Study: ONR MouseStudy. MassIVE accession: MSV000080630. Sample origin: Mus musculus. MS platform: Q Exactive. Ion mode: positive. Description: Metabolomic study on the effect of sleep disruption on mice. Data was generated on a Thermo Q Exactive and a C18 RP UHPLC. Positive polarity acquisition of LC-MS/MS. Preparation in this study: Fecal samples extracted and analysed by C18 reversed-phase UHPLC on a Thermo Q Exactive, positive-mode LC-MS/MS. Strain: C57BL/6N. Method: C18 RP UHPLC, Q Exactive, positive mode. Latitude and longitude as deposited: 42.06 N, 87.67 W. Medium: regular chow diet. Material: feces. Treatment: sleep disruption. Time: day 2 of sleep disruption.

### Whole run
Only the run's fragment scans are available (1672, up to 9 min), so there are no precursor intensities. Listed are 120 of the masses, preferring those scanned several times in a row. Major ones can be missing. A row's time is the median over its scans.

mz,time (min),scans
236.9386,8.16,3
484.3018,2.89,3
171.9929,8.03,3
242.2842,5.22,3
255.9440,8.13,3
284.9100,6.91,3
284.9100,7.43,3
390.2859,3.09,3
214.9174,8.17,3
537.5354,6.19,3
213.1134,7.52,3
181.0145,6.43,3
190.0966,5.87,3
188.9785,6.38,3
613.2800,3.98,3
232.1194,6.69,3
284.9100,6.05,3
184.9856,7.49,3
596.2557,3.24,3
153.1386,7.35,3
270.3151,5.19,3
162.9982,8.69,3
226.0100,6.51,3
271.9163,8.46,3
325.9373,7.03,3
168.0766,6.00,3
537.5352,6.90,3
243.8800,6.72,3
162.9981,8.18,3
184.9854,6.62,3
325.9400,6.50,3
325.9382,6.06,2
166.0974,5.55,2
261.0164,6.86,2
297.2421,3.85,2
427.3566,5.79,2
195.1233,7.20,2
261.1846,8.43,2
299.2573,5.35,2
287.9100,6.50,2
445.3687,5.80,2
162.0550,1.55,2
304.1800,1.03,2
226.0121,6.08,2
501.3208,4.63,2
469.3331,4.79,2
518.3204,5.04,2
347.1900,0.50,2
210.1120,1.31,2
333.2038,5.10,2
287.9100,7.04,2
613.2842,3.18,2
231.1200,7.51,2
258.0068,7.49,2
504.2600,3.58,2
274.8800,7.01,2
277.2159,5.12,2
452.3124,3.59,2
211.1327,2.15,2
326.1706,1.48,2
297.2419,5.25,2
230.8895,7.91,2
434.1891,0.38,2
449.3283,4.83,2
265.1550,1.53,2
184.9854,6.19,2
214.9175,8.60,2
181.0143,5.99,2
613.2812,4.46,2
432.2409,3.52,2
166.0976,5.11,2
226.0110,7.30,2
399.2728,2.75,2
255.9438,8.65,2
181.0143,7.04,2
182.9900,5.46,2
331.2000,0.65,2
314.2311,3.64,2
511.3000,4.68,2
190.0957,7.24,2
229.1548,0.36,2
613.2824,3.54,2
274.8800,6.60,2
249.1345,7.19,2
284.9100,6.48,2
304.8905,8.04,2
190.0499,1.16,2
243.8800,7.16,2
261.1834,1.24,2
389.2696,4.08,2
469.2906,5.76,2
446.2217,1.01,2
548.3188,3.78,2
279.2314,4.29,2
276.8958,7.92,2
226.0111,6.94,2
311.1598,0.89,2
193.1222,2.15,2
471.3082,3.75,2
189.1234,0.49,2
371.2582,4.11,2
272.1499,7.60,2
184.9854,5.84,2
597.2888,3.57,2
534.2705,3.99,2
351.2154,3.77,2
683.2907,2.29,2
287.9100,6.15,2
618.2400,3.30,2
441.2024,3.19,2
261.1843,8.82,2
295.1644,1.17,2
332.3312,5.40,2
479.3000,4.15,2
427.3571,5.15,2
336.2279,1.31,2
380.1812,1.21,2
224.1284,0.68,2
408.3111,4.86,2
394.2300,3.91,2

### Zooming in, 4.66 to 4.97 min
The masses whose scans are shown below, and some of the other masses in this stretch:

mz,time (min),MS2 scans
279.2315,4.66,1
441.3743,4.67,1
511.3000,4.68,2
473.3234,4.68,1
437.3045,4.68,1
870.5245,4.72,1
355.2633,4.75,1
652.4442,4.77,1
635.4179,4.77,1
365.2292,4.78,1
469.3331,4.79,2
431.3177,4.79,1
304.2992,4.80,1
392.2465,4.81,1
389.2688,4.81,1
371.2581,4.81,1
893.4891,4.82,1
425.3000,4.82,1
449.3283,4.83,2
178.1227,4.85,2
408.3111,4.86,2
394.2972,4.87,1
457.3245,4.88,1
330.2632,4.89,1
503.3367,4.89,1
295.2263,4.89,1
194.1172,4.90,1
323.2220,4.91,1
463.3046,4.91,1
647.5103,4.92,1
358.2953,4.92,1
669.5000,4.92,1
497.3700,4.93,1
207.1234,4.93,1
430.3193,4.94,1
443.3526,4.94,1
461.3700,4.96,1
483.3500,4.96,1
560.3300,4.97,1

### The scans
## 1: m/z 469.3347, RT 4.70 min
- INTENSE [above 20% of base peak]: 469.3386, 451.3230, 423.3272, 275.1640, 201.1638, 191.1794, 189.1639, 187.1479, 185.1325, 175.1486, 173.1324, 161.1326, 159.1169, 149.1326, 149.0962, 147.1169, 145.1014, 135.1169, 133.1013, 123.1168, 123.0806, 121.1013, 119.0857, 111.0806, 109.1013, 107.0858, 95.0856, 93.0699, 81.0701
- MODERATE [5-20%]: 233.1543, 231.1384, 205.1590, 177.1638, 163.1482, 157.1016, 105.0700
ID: The ion is C30H45O4+. Class: Prenol lipids.
Peak assignments:
81.0701: C6H9+
93.0699: C7H9+
95.0856: C7H11+
105.0700: C8H9+
107.0858: C8H11+
109.1013: C8H13+
111.0806: C7H11O+
119.0857: C9H11+
121.1013: C9H13+
123.0806: C8H11O+
123.1168: C9H15+
133.1013: C10H13+
135.1169: C10H15+
145.1014: C11H13+
147.1169: C11H15+
149.0962: C10H13O+
149.1326: C11H17+
157.1016: C12H13+
159.1169: C12H15+
161.1326: C12H17+
163.1482: C12H19+
173.1324: C13H17+
175.1486: C13H19+
177.1638: C13H21+
185.1325: C14H17+
187.1479: C14H19+
189.1639: C14H21+
191.1794: C14H23+
201.1638: C15H21+
205.1590: C14H21O+
231.1384: C15H19O2+
233.1543: C15H21O2+
275.1640: C17H23O3+
423.3272: C29H43O2+ loss of CH2O2
451.3230: C30H43O3+ loss of H2O

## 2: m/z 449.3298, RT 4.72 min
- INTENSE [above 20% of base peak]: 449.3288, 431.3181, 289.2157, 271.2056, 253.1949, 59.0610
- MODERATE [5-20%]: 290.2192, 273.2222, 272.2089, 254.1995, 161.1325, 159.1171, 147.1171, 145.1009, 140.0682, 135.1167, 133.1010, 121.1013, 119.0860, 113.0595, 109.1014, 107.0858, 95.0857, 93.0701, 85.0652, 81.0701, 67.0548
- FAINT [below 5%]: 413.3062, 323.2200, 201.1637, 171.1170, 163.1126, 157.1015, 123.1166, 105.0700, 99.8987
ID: Ion C27H45O5+, likely [M+H]+ of C27H44O5; structure open. Class: Steroids and steroid derivatives.
Peak assignments:
67.0548: C5H7+
81.0701: C6H9+
85.0652: C5H9O+
93.0701: C7H9+
95.0857: C7H11+
105.0700: C8H9+
107.0858: C8H11+
109.1014: C8H13+
113.0595: C6H9O2+
119.0860: C9H11+
121.1013: C9H13+
123.1166: C9H15+
133.1010: C10H13+
135.1167: C10H15+
145.1009: C11H13+
147.1171: C11H15+
157.1015: C12H13+
159.1171: C12H15+
161.1325: C12H17+
163.1126: C11H15O+
171.1170: C13H15+
201.1637: C15H21+
271.2056: C19H27O+
273.2222: C19H29O+
289.2157: C19H29O2+
323.2200: C19H31O4+
413.3062: C27H41O3+ loss of 2 H2O
431.3181: C27H43O4+ loss of H2O
449.3288: C27H45O5+ (precursor)

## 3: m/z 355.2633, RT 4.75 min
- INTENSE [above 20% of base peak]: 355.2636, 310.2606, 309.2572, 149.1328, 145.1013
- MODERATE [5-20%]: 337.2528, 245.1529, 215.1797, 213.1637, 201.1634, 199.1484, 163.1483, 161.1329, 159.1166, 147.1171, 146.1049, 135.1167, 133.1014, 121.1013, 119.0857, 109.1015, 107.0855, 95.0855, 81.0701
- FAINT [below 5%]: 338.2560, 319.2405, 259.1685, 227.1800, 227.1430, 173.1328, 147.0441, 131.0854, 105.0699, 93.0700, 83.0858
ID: The ion is C24H35O2+. Class: Steroids and steroid derivatives.
Peak assignments:
81.0701: C6H9+
93.0700: C7H9+
95.0855: C7H11+
105.0699: C8H9+
107.0855: C8H11+
109.1015: C8H13+
119.0857: C9H11+
121.1013: C9H13+
133.1014: C10H13+
135.1167: C10H15+
145.1013: C11H13+
147.0441: C9H7O2+
147.1171: C11H15+
149.1328: C11H17+
159.1166: C12H15+
161.1329: C12H17+
163.1483: C12H19+
173.1328: C13H17+
199.1484: C15H19+
201.1634: C15H21+
213.1637: C16H21+
215.1797: C16H23+
245.1529: C16H21O2+
259.1685: C17H23O2+ loss of C7H12
309.2572: C23H33+ loss of CH2O2
337.2528: C24H33O+ loss of H2O
355.2636: C24H35O2+ (precursor)

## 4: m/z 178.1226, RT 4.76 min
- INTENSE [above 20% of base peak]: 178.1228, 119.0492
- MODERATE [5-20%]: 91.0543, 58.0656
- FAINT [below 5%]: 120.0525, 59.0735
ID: The ion is C11H16NO+. Class: Benzene and substituted derivatives.
Candidates for C11H16NO [M]+, with the chance of each:
(3-formylphenyl)methyl-trimethylazanium, C[N+](C)(C)Cc1cccc(C=O)c1 (34%)
(2-formylphenyl)methyl-trimethylazanium, C[N+](C)(C)Cc1ccccc1C=O (27%)
trimethyl(phenacyl)azanium, C[N+](C)(C)CC(=O)c1ccccc1 (16%)
(4-formylphenyl)methyl-trimethylazanium, C[N+](C)(C)Cc1ccc(C=O)cc1 (4%)
something else (19%)
Peak assignments:
58.0656: C3H8N+
91.0543: C7H7+ loss of C4H9NO
119.0492: C8H7O+ loss of C3H9N
178.1228: C11H16NO+ (precursor)

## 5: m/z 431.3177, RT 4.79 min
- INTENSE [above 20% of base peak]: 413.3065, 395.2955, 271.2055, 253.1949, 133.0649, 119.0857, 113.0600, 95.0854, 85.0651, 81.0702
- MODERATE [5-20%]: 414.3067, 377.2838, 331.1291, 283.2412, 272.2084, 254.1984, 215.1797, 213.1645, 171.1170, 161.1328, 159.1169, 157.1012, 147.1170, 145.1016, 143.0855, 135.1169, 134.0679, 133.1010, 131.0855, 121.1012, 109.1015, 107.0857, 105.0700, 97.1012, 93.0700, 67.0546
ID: Appears at about the same time as scan 2, and together they fit one molecule, C27H44O5, as [M+H]+ there and [M+H-H2O]+ here. That would make the ion C27H43O4+.
Peak assignments:
67.0546: C5H7+
81.0702: C6H9+
85.0651: C5H9O+
93.0700: C7H9+
95.0854: C7H11+
97.1012: C7H13+
105.0700: C8H9+
107.0857: C8H11+
109.1015: C8H13+
113.0600: C6H9O2+
119.0857: C9H11+
121.1012: C9H13+
131.0855: C10H11+
133.0649: C9H9O+
133.1010: C10H13+
135.1169: C10H15+
143.0855: C11H11+
145.1016: C11H13+
147.1170: C11H15+
157.1012: C12H13+
159.1169: C12H15+
161.1328: C12H17+
171.1170: C13H15+
213.1645: C16H21+
215.1797: C16H23+
253.1949: C19H25+
271.2055: C19H27O+
283.2412: C21H31+
377.2838: C27H37O+ loss of 3 H2O
395.2955: C27H39O2+ loss of 2 H2O
413.3065: C27H41O3+ loss of H2O

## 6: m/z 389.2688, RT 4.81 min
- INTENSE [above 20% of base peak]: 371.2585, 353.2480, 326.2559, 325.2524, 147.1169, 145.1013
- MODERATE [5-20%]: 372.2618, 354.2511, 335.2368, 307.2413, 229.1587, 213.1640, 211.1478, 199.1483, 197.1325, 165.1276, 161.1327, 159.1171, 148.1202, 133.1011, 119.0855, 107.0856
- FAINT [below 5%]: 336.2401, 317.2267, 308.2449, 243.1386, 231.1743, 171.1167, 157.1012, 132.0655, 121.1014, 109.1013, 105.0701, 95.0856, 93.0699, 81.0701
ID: The ion is C24H37O4+. Class: Steroids and steroid derivatives.
Peak assignments:
81.0701: C6H9+
93.0699: C7H9+
95.0856: C7H11+
107.0856: C8H11+
119.0855: C9H11+
121.1014: C9H13+
133.1011: C10H13+
145.1013: C11H13+
147.1169: C11H15+
157.1012: C12H13+
159.1171: C12H15+
161.1327: C12H17+
165.1276: C11H17O+
197.1325: C15H17+
199.1483: C15H19+
211.1478: C16H19+
213.1640: C16H21+
229.1587: C16H21O+
243.1386: C16H19O2+
307.2413: C23H31+
325.2524: C23H33O+ loss of CH2O2 + H2O
335.2368: C24H31O+ loss of 3 H2O
353.2480: C24H33O2+ loss of 2 H2O
371.2585: C24H35O3+ loss of H2O

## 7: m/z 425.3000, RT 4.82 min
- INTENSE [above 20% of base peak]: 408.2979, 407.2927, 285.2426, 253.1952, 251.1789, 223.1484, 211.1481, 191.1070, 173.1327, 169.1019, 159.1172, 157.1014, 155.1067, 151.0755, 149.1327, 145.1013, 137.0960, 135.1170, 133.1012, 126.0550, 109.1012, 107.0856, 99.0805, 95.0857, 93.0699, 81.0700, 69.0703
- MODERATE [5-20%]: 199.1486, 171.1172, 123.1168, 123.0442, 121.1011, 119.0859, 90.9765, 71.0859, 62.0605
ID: Ranked ion formulas (unconfirmed): C23H41N2O5+, score 0.66. Top candidate: [M+H]+ of C23H40N2O5. If C23H41N2O5+: assigned product ions: 407.2927 C23H39N2O4+, 285.2426 C17H33O3+, 223.1484 C17H19+, 211.1481 C16H19+, 199.1486 C15H19+, 191.1070 C12H15O2+, 173.1327 C13H17+, 171.1172 C13H15+, 169.1019 C13H13+, 159.1172 C12H15+, 157.1014 C12H13+, 155.1067 C9H15O2+, 151.0755 C9H11O2+, 149.1327 C11H17+, 145.1013 C11H13+, 137.0960 C9H13O+, 135.1170 C10H15+, 133.1012 C10H13+, 126.0550 C6H8NO2+, 123.1168 C9H15+, 123.0442 C7H7O2+, 121.1011 C9H13+, 119.0859 C9H11+, 109.1012 C8H13+, 107.0856 C8H11+, 99.0805 C6H11O+, 95.0857 C7H11+, 93.0699 C7H9+, 81.0700 C6H9+, 71.0859 C5H11+, 69.0703 C5H9+, 62.0605 C2H8NO+. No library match.

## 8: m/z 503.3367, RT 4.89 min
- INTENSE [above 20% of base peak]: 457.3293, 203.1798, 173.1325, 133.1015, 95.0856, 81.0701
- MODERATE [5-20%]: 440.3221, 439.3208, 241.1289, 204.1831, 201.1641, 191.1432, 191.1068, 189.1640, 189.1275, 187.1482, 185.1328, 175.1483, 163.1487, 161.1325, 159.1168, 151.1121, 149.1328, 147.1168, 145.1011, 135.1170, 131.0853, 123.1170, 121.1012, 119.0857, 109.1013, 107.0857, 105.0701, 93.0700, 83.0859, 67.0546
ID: Likely Medicagenic acid, CC1(C)CCC2(C(=O)O)CCC3(C)C(=CCC4C5(C)CC(O)C(O)C(C)(C(=O)O)C5CCC43C)C2C1 or a close isomer (C30H46O6, [M+H]+). Class: Prenol lipids.
Candidates for C30H46O6 [M+H]+, with the chance of each:
Medicagenic acid, CC1(C)CCC2(C(=O)O)CCC3(C)C(=CCC4C5(C)CC(O)C(O)C(C)(C(=O)O)C5CCC43C)C2C1 (49%)
something else (51%)
Peak assignments:
67.0546: C5H7+
81.0701: C6H9+
83.0859: C6H11+
93.0700: C7H9+
95.0856: C7H11+
105.0701: C8H9+
107.0857: C8H11+
109.1013: C8H13+
119.0857: C9H11+
121.1012: C9H13+
123.1170: C9H15+
131.0853: C10H11+
133.1015: C10H13+
135.1170: C10H15+
145.1011: C11H13+
147.1168: C11H15+
149.1328: C11H17+
151.1121: C10H15O+
159.1168: C12H15+
161.1325: C12H17+
163.1487: C12H19+
173.1325: C13H17+
175.1483: C13H19+
185.1328: C14H17+
187.1482: C14H19+
189.1275: C13H17O+
189.1640: C14H21+
191.1068: C12H15O2+
191.1432: C13H19O+
201.1641: C15H21+
203.1798: C15H23+
439.3208: C29H43O3+ loss of CH2O2 + H2O
457.3293: C29H45O4+ loss of CH2O2

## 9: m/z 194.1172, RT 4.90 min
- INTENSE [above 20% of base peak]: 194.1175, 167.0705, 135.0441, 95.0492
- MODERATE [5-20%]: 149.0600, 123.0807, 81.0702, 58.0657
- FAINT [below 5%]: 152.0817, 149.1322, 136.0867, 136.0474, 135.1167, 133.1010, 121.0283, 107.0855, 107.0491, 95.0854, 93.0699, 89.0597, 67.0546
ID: The ion is C11H16NO2+.
Peak assignments:
58.0657: C3H8N+
67.0546: C5H7+
81.0702: C6H9+
93.0699: C7H9+
95.0492: C6H7O+ loss of C5H9NO
107.0855: C8H11+ loss of C3H5NO2
121.0283: C7H5O2+ loss of C4H11N
123.0807: C8H11O+ loss of C3H5NO
133.1010: C10H13+ loss of CH3NO2
135.0441: C8H7O2+ loss of C3H9N
135.1167: C10H15+ loss of CHNO2
149.0600: C9H9O2+ loss of C2H7N
194.1175: C11H16NO2+ (precursor)

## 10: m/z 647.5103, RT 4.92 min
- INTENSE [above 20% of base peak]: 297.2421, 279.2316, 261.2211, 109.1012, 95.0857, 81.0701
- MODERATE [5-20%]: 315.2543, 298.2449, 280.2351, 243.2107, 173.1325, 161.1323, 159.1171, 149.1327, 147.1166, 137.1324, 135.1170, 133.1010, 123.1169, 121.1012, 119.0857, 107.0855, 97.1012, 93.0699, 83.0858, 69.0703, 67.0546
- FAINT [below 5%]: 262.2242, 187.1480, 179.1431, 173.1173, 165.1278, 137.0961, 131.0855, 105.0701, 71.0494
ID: Ranked ion formulas (unconfirmed): C36H71O9+, score 0.55; C37H67N4O5+, score 0.09. Top candidate: [M+H]+ of C36H70O9. If C36H71O9+: assigned ions: 315.2543 C18H35O4+, 297.2421 C18H33O3+, 279.2316 C18H31O2+, 261.2211 C18H29O+, 243.2107 C18H27+, 187.1480 C14H19+, 179.1431 C12H19O+, 173.1325 C13H17+, 173.1173 C9H17O3+, 165.1278 C11H17O+, 161.1323 C12H17+, 159.1171 C12H15+, 149.1327 C11H17+, 147.1166 C11H15+, 137.1324 C10H17+, 135.1170 C10H15+, 133.1010 C10H13+, 123.1169 C9H15+, 121.1012 C9H13+, 119.0857 C9H11+, 109.1012 C8H13+, 107.0855 C8H11+, 97.1012 C7H13+, 95.0857 C7H11+, 93.0699 C7H9+, 83.0858 C6H11+, 81.0701 C6H9+, 69.0703 C5H9+, 67.0546 C5H7+. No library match.

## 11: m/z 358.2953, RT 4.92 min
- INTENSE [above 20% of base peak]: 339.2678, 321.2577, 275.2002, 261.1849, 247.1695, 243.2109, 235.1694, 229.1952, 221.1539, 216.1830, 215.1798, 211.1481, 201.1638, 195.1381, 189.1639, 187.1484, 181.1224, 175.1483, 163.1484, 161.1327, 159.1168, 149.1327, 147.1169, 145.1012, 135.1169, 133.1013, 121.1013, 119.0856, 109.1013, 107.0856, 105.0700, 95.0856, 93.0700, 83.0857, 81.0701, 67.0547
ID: The ion is C20H40NO4+. This scan alone may not settle the call.
Peak assignments:
67.0547: C5H7+
81.0701: C6H9+
83.0857: C6H11+
93.0700: C7H9+
95.0856: C7H11+
105.0700: C8H9+
107.0856: C8H11+
109.1013: C8H13+
119.0856: C9H11+
121.1013: C9H13+
133.1013: C10H13+
135.1169: C10H15+
145.1012: C11H13+
147.1169: C11H15+
149.1327: C11H17+
159.1168: C12H15+
161.1327: C12H17+
163.1484: C12H19+
175.1483: C13H19+
181.1224: C11H17O2+
187.1484: C14H19+
189.1639: C14H21+
195.1381: C12H19O2+
229.1952: C17H25+
243.2109: C18H27+

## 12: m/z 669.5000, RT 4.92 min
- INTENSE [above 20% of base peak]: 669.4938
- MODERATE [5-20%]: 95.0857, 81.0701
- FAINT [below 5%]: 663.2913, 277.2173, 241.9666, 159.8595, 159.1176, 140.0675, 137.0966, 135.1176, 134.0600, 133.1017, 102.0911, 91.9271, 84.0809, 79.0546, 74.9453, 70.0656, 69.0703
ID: Low-mass fragments fit 159.1176 C12H15+, 135.1176 C10H15+, 133.1017 C10H13+, 95.0857 C7H11+, 84.0809 C5H10N+, 81.0701 C6H9+, 79.0546 C6H7+, 70.0656 C4H8N+, 69.0703 C5H9+. Formula: undetermined. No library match.

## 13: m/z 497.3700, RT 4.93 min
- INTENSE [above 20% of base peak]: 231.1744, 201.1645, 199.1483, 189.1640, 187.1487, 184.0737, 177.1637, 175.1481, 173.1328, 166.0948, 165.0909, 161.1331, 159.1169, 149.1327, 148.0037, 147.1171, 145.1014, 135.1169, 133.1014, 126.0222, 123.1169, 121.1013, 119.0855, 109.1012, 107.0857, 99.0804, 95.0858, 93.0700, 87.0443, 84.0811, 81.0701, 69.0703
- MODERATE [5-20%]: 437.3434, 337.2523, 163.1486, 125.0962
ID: Low-mass fragments fit 173.1328 C13H17+, 163.1486 C12H19+, 161.1331 C12H17+, 159.1169 C12H15+, 149.1327 C11H17+, 147.1171 C11H15+, 145.1014 C11H13+, 135.1169 C10H15+, 133.1014 C10H13+, 123.1169 C9H15+, 121.1013 C9H13+, 119.0855 C9H11+, 109.1012 C8H13+, 107.0857 C8H11+, 95.0858 C7H11+, 93.0700 C7H9+, 87.0443 C4H7O2+, 84.0811 C5H10N+, 81.0701 C6H9+, 69.0703 C5H9+. Formula: undetermined. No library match.

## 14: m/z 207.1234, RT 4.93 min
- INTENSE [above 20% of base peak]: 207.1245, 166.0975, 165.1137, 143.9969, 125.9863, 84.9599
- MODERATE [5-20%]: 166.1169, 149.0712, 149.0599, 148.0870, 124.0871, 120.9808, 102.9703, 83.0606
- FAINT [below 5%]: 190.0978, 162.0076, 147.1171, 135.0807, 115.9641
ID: Ion formula probably C10H15N4O+. This scan alone may not settle the call. Some main peaks are unassigned, so the spectrum may be mixed.

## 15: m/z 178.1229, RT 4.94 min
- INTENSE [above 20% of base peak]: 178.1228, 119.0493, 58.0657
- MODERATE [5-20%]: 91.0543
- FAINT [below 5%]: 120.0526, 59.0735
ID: The ion is C11H16NO+. Class: Benzene and substituted derivatives.
Candidates for C11H16NO [M]+, with the chance of each:
(3-formylphenyl)methyl-trimethylazanium, C[N+](C)(C)Cc1cccc(C=O)c1 (34%)
(2-formylphenyl)methyl-trimethylazanium, C[N+](C)(C)Cc1ccccc1C=O (27%)
trimethyl(phenacyl)azanium, C[N+](C)(C)CC(=O)c1ccccc1 (16%)
(4-formylphenyl)methyl-trimethylazanium, C[N+](C)(C)Cc1ccc(C=O)cc1 (4%)
something else (19%)
Peak assignments:
58.0657: C3H8N+
91.0543: C7H7+ loss of C4H9NO
119.0493: C8H7O+ loss of C3H9N
178.1228: C11H16NO+ (precursor)

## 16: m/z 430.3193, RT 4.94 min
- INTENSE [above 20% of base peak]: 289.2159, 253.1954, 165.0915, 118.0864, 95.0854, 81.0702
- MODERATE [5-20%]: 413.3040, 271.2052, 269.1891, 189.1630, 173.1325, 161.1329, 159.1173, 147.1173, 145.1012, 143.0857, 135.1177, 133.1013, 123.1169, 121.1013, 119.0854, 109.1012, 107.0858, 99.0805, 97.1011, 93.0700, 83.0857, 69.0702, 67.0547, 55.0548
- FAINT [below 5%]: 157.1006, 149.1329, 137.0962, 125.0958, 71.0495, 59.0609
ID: Low-mass fragments fit 173.1325 C13H17+, 161.1329 C12H17+, 159.1173 C12H15+, 147.1173 C11H15+, 145.1012 C11H13+, 143.0857 C11H11+, 135.1177 C10H15+, 133.1013 C10H13+, 123.1169 C9H15+, 121.1013 C9H13+, 119.0854 C9H11+, 118.0864 C5H12NO2+, 109.1012 C8H13+, 107.0858 C8H11+, 97.1011 C7H13+, 95.0854 C7H11+, 93.0700 C7H9+, 83.0857 C6H11+, 81.0702 C6H9+, 69.0702 C5H9+, 67.0547 C5H7+, 55.0548 C4H7+. Formula: undetermined. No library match.

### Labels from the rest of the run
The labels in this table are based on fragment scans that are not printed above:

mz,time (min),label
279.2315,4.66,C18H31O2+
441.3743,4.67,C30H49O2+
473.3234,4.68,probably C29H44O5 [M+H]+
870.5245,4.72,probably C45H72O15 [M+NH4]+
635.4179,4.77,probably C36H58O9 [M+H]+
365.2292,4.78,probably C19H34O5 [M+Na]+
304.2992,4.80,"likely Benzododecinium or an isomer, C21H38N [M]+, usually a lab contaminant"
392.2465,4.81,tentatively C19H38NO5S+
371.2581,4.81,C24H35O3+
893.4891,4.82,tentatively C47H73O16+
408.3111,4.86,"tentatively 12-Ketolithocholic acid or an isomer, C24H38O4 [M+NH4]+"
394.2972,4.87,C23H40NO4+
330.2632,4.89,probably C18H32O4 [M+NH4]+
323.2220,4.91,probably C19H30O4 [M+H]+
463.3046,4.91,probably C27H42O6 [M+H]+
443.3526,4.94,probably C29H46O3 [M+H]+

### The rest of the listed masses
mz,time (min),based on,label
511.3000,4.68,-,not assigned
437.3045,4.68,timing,probably [M+H-2H2O]+ of the molecule that gives 473.3234 (C29H44O5)
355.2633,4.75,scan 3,C24H35O2+
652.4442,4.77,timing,probably [M+NH4]+ of the molecule that gives 635.4179 (C36H58O9)
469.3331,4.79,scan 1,C30H45O4+
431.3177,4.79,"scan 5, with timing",probably [M+H-H2O]+ of the molecule that gives 449.3283 (C27H44O5)
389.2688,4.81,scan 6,C24H37O4+
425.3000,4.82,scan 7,not assigned
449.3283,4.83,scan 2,probably C27H44O5 [M+H]+
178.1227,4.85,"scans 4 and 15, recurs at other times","C11H16NO+ (perhaps background, or a peak's tail)"
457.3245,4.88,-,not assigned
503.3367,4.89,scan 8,"likely Medicagenic acid or an isomer, C30H46O6 [M+H]+"
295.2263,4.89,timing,probably [M+H-H2O]+ of the molecule that gives 330.2632 (C18H32O4)
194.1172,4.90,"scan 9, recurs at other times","C11H16NO2+ (perhaps background, or a peak's tail)"
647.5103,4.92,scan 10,not assigned
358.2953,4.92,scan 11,probably C20H40NO4+
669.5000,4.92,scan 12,not assigned
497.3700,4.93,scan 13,not assigned
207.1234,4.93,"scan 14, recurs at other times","tentatively C10H15N4O+ (the spectrum may be mixed) (perhaps background, or a peak's tail)"
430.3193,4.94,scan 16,not assigned
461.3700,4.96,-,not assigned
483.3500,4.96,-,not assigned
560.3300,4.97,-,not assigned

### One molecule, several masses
- At 4.68 min, 2 masses probably come from one molecule, C29H44O5: 473.3234 [M+H]+ and 437.3045 [M+H-2H2O]+.
- At 4.77 min, 2 masses probably come from one molecule, C36H58O9: 635.4179 [M+H]+ and 652.4442 [M+NH4]+.
- At 4.83 min, 2 masses probably come from one molecule, C27H44O5: 449.3283 [M+H]+ and 431.3177 [M+H-H2O]+.
- At 4.89 min, 2 masses probably come from one molecule, C18H32O4: 330.2632 [M+NH4]+ and 295.2263 [M+H-H2O]+.